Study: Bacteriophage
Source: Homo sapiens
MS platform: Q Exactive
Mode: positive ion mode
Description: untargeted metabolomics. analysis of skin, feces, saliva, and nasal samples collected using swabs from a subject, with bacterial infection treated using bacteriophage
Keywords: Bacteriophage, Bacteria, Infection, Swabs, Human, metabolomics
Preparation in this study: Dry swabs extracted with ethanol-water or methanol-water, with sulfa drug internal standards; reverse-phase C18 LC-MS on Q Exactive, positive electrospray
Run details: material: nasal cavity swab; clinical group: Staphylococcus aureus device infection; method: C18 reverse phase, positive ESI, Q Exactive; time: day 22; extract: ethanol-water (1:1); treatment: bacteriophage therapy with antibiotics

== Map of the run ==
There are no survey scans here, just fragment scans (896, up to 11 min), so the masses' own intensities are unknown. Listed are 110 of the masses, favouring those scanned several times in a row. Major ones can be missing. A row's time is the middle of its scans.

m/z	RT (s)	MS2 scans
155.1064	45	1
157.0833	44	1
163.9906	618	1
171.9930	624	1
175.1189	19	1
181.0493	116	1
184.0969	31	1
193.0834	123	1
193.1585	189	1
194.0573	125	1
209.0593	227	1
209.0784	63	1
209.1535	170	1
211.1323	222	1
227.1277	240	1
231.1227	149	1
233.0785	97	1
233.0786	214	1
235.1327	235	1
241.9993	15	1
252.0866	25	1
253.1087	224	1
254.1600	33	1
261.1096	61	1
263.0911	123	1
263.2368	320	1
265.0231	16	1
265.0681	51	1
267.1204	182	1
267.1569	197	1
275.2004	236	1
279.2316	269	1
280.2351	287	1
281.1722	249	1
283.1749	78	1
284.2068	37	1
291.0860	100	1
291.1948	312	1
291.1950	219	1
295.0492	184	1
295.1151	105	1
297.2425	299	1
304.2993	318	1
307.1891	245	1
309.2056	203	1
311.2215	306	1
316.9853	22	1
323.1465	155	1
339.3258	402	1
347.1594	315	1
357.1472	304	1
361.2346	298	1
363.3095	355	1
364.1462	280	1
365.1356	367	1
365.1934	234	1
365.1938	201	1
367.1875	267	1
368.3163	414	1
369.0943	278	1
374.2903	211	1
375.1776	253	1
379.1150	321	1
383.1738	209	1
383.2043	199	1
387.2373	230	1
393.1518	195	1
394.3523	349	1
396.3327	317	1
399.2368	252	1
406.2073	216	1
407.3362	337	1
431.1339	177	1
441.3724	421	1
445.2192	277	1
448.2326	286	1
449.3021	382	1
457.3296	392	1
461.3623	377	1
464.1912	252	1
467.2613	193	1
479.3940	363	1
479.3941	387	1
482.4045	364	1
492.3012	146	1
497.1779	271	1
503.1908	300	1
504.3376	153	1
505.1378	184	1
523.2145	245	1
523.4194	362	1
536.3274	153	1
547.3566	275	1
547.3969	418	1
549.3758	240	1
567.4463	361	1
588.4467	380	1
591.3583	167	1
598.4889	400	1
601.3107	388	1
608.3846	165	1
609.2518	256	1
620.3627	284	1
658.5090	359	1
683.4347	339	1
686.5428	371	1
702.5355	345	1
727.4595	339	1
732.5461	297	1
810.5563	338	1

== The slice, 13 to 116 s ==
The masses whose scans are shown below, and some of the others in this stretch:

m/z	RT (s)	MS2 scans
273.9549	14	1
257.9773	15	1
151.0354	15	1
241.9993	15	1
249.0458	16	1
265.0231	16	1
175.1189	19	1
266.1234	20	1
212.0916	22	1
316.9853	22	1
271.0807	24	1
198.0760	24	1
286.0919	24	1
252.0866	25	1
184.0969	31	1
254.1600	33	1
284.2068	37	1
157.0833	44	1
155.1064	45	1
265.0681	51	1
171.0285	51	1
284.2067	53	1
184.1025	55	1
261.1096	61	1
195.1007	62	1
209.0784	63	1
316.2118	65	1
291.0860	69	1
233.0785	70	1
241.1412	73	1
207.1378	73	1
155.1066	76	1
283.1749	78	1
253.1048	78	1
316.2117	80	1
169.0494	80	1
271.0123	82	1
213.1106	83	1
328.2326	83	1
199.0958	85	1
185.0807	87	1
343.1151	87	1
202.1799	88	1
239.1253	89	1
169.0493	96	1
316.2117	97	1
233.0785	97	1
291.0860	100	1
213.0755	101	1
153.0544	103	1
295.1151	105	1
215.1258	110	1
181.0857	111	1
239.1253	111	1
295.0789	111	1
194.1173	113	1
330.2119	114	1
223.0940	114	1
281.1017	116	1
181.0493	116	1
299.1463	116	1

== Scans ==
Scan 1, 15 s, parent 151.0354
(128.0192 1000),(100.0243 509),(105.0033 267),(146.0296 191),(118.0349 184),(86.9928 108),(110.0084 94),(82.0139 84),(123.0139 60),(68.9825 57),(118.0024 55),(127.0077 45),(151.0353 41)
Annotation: Reads as magnesium adduct ion (MgC5H7N2O2+).

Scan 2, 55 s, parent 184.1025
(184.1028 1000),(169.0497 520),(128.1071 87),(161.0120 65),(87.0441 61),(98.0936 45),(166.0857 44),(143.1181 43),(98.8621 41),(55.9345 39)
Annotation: Formula: undetermined. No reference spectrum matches.

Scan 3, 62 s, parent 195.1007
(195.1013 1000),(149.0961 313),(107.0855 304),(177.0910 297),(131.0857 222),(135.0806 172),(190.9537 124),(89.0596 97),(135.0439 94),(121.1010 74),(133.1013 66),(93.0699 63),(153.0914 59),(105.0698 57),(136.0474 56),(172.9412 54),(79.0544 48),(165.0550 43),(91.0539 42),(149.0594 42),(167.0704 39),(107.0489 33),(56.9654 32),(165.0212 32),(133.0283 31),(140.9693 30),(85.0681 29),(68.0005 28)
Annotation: Ion C11H15O3+, likely [M+H]+ of C11H14O3; structure open.
Assigned peaks:
195.1013 C11H15O3+ (precursor)
177.0910 C11H13O2+
167.0704 C9H11O3+
165.0550 C9H9O3+
153.0914 C9H13O2+
149.0961 C10H13O+
149.0594 C9H9O2+
135.0806 C9H11O+
135.0439 C8H7O2+
133.1013 C10H13+
133.0283 C8H5O2+
131.0857 C10H11+
121.1010 C9H13+
107.0855 C8H11+
107.0489 C7H7O+
105.0698 C8H9+
93.0699 C7H9+
91.0539 C7H7+
79.0544 C6H7+
Ranked candidates for C11H14O3 [M+H]+:
0.18 Galiellalactone, CC1C=C2C(=O)OC3CCC(C1)C23O
0.06 Dehydrololiolide, (R)-, CC1(C)CC(=O)CC2(C)OC(=O)C=C12
0.04 4a,5-dimethyl-4,5,6,7-tetrahydroisochromene-1,3-dione, CC1CCC=C2C(=O)OC(=O)CC21C
0.03 8-methyl-2-oxatricyclo[6.3.0.01,5]undecane-3,9-dione, CC12CCC3CC(=O)OC31CCC2=O
0.69 other

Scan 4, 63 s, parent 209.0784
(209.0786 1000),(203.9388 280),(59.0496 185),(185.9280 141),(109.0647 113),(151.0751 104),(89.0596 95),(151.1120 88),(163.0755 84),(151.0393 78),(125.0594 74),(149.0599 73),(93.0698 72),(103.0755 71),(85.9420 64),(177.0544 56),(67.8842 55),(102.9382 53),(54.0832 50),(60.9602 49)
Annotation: Ion formula probably C9H14NaO4+. This scan alone may not settle the call.

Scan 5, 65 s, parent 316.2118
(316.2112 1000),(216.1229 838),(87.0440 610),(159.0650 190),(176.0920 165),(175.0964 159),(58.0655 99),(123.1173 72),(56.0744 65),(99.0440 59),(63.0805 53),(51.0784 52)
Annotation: Ion formula probably C16H30NO5+. The call may need more than this one scan.
Assigned peaks:
316.2112 C16H30NO5+ (precursor)
216.1229 C10H18NO4+
176.0920 C7H14NO4+
175.0964 C8H15O4+
159.0650 C7H11O4+
123.1173 C9H15+
99.0440 C5H7O2+
87.0440 C4H7O2+

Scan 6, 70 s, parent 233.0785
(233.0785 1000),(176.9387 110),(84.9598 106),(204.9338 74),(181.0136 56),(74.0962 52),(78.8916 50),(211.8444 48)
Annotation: Likely inorganic or metal-containing ion. This scan alone may not settle the call.

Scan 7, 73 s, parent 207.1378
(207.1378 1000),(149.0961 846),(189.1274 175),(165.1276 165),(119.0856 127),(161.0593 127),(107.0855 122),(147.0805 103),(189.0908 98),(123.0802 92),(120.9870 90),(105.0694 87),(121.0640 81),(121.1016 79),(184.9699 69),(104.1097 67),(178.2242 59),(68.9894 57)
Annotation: Composition C13H19O2+; not identified further. This scan alone may not settle the call.
Assigned peaks:
207.1378 C13H19O2+ (precursor)
189.1274 C13H17O+
165.1276 C11H17O+
149.0961 C10H13O+
147.0805 C10H11O+
123.0802 C8H11O+
121.1016 C9H13+
121.0640 C8H9O+
119.0856 C9H11+
107.0855 C8H11+
105.0694 C8H9+

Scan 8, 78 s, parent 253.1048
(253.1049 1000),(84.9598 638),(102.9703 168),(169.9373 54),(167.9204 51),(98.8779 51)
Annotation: Composition C11H18NaO5+; not identified further. This scan alone may not settle the call.

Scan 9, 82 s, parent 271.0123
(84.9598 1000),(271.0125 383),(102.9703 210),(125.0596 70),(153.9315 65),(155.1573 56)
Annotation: Likely inorganic or metal-containing ion.

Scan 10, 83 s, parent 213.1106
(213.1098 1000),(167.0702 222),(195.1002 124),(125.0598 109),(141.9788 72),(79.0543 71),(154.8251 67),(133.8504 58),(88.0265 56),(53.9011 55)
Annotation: Precursor loses H2O to 195.1002. By mass alone: 125.0598 C7H9O2+, 79.0543 C6H7+. Formula: undetermined. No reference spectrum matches.

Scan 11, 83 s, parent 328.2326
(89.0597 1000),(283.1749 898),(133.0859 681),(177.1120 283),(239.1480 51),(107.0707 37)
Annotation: [M+NH4]+ of C14H30O7; best candidate, uncertain: CCOCCOCCOCCOCCOCCOCCO. Likely class: Organooxygen compounds.
Assigned peaks:
283.1749 C12H27O7+
239.1480 C10H23O6+
177.1120 C8H17O4+
133.0859 C6H13O3+
89.0597 C4H9O2+
Ranked candidates for C14H30O7 [M+NH4]+:
0.63 CCOCCOCCOCCOCCOCCOCCO
0.37 other

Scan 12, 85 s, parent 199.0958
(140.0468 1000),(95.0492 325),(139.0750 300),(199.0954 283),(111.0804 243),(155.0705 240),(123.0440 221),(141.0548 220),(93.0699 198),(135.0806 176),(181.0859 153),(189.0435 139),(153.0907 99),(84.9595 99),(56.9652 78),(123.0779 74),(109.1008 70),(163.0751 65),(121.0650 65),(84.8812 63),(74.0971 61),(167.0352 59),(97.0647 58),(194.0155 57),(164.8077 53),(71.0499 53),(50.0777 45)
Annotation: Ion C10H15O4+, likely [M+H]+ of C10H14O4; structure open.
Assigned peaks:
199.0954 C10H15O4+ (precursor)
181.0859 C10H13O3+
163.0751 C10H11O2+
155.0705 C8H11O3+
153.0907 C9H13O2+
141.0548 C7H9O3+
140.0468 C7H8O3+•
139.0750 C8H11O2+
135.0806 C9H11O+
123.0440 C7H7O2+
121.0650 C8H9O+
111.0804 C7H11O+
109.1008 C8H13+
97.0647 C6H9O+
95.0492 C6H7O+
93.0699 C7H9+
71.0499 C4H7O+

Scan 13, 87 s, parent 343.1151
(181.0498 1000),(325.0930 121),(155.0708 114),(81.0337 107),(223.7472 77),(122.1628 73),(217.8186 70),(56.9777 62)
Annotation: By mass alone: 155.0708 C8H11O3+, 81.0337 C5H5O+. Formula candidates: C12H24O9P+, score 0.30. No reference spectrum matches.

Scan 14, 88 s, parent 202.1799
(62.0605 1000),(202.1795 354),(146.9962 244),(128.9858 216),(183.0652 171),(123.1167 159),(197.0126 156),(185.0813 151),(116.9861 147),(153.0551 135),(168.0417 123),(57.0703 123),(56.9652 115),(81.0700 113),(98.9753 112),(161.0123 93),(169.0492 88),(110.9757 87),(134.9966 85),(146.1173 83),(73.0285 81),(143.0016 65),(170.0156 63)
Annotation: Ion formula probably C11H24NO2+.

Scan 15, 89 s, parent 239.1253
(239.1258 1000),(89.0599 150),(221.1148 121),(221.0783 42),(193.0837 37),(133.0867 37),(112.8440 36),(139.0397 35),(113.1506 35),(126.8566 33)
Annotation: Ion formula probably C11H20NaO4+.
Assigned peaks:
239.1258 C11H20NaO4+ (precursor)
221.1148 C11H18NaO3+
193.0837 C9H14NaO3+
133.0867 C6H13O3+
89.0599 C4H9O2+

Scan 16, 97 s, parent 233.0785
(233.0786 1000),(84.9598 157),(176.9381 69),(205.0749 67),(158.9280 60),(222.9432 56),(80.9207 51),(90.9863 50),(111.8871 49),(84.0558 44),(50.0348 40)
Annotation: Likely inorganic or metal-containing ion. This scan alone may not settle the call.

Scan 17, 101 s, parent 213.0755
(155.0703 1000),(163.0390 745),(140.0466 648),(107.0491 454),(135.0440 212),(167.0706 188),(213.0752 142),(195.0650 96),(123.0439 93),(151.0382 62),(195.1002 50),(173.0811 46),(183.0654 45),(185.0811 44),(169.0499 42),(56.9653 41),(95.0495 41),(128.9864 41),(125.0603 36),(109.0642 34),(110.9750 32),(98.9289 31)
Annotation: Likely Danielone, COc1cc(C(=O)CO)cc(OC)c1O (C10H12O5, [M+H]+). Likely class: Organooxygen compounds.
Assigned peaks:
213.0752 C10H13O5+ (precursor)
195.0650 C10H11O4+
185.0811 C9H13O4+
183.0654 C9H11O4+
169.0499 C8H9O4+
167.0706 C9H11O3+
163.0390 C9H7O3+
155.0703 C8H11O3+
151.0382 C8H7O3+
140.0466 C7H8O3+•
135.0440 C8H7O2+ methylenedioxybenzyl or methoxybenzoyl
123.0439 C7H7O2+
107.0491 C7H7O+
95.0495 C6H7O+
Ranked candidates for C10H12O5 [M+H]+:
0.75 Danielone, COc1cc(C(=O)CO)cc(OC)c1O
0.25 other

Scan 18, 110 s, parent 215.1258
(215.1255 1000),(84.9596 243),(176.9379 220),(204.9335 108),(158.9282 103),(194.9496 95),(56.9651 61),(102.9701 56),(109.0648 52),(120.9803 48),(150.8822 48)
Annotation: Likely inorganic or metal-containing ion.

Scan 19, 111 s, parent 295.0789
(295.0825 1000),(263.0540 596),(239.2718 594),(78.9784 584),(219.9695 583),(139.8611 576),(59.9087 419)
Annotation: Ion formula probably C12H16NaO7+. This ion alone may not settle the call.

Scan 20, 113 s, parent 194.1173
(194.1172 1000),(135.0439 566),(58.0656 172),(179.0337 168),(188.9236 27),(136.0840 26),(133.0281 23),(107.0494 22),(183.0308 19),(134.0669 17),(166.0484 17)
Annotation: Composition C11H16NO2+; not identified further. This scan alone may not settle the call.
Assigned peaks:
194.1172 C11H16NO2+ (precursor)
135.0439 C8H7O2+
58.0656 C3H8N+
Ranked candidates for C11H16NO2 [M]+:
0.39 (4-carboxyphenyl)methyl-trimethylazanium, C[N+](C)(C)Cc1ccc(C(=O)O)cc1
0.61 other

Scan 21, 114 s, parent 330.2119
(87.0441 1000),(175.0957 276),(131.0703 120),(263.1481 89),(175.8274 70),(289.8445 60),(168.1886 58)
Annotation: By mass alone: 87.0441 C4H7O2+. Formula: undetermined. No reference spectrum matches.

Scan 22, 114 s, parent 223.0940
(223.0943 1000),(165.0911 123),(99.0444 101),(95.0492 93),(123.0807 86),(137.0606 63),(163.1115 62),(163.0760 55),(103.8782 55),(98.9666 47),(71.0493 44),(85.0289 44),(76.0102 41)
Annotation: Ion formula probably C10H16NaO4+.
Assigned peaks:
223.0943 C10H16NaO4+ (precursor)
165.0911 C10H13O2+
163.0760 C10H11O2+
137.0606 C8H9O2+
123.0807 C8H11O+
99.0444 C5H7O2+
95.0492 C6H7O+
85.0289 C4H5O2+
71.0493 C4H7O+
Ranked candidates for C10H16O4 [M+Na]+:
0.13 diethyl 1-methylcyclopropane-1,2-dicarboxylate, CCOC(=O)C1CC1(C)C(=O)OCC
0.87 other

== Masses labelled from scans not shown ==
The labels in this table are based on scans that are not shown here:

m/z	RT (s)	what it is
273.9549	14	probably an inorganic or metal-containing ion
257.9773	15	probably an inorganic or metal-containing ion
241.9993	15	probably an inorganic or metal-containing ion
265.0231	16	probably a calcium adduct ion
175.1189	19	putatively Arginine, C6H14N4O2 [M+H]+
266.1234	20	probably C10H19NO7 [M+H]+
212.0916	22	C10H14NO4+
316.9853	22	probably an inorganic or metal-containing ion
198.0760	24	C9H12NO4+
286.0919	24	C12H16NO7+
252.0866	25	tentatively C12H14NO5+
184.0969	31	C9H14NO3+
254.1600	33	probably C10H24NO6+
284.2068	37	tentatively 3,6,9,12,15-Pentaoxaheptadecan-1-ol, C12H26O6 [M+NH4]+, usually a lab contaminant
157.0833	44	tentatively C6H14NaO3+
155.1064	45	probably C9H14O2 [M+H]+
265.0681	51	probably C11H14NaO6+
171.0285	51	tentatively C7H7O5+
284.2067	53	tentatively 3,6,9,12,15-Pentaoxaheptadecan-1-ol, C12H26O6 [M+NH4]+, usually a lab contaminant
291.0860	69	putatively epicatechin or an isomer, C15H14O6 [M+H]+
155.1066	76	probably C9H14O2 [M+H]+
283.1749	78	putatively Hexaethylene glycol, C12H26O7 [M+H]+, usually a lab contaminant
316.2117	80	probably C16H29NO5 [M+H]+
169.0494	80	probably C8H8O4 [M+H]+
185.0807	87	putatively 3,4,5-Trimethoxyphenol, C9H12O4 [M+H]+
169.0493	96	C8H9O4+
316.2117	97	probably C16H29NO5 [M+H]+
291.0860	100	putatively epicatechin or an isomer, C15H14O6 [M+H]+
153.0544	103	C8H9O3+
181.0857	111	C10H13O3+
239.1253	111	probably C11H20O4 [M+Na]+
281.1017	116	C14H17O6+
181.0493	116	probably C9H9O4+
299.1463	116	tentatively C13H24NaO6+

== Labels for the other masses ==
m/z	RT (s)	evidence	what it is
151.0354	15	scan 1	probably a magnesium adduct ion
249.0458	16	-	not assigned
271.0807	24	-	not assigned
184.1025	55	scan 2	not assigned
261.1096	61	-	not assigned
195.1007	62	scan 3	probably C11H14O3 [M+H]+
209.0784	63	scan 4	tentatively C9H14NaO4+
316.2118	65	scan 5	tentatively C16H30NO5+
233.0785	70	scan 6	probably an inorganic or metal-containing ion
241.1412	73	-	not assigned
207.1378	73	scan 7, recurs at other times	probably C13H19O2+ (perhaps background, or a peak's tail)
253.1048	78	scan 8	probably C11H18NaO5+
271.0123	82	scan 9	probably an inorganic or metal-containing ion
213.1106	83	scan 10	not assigned
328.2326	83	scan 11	tentatively CCOCCOCCOCCOCCOCCOCCO, C14H30O7 [M+NH4]+, usually a lab contaminant
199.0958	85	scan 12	probably C10H14O4 [M+H]+
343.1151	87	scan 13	not assigned
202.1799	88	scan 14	tentatively C11H24NO2+
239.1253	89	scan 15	tentatively C11H20NaO4+
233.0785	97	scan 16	probably an inorganic or metal-containing ion
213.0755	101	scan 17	likely Danielone, C10H12O5 [M+H]+
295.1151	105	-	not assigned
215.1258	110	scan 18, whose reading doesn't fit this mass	not assigned
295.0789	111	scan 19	tentatively C12H16NaO7+
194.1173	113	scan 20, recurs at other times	probably C11H16NO2+ (perhaps background, or a peak's tail)
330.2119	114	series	likely a PEG-type polymer or detergent, one of a series with steps of C2H4O
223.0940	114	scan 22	tentatively C10H16NaO4+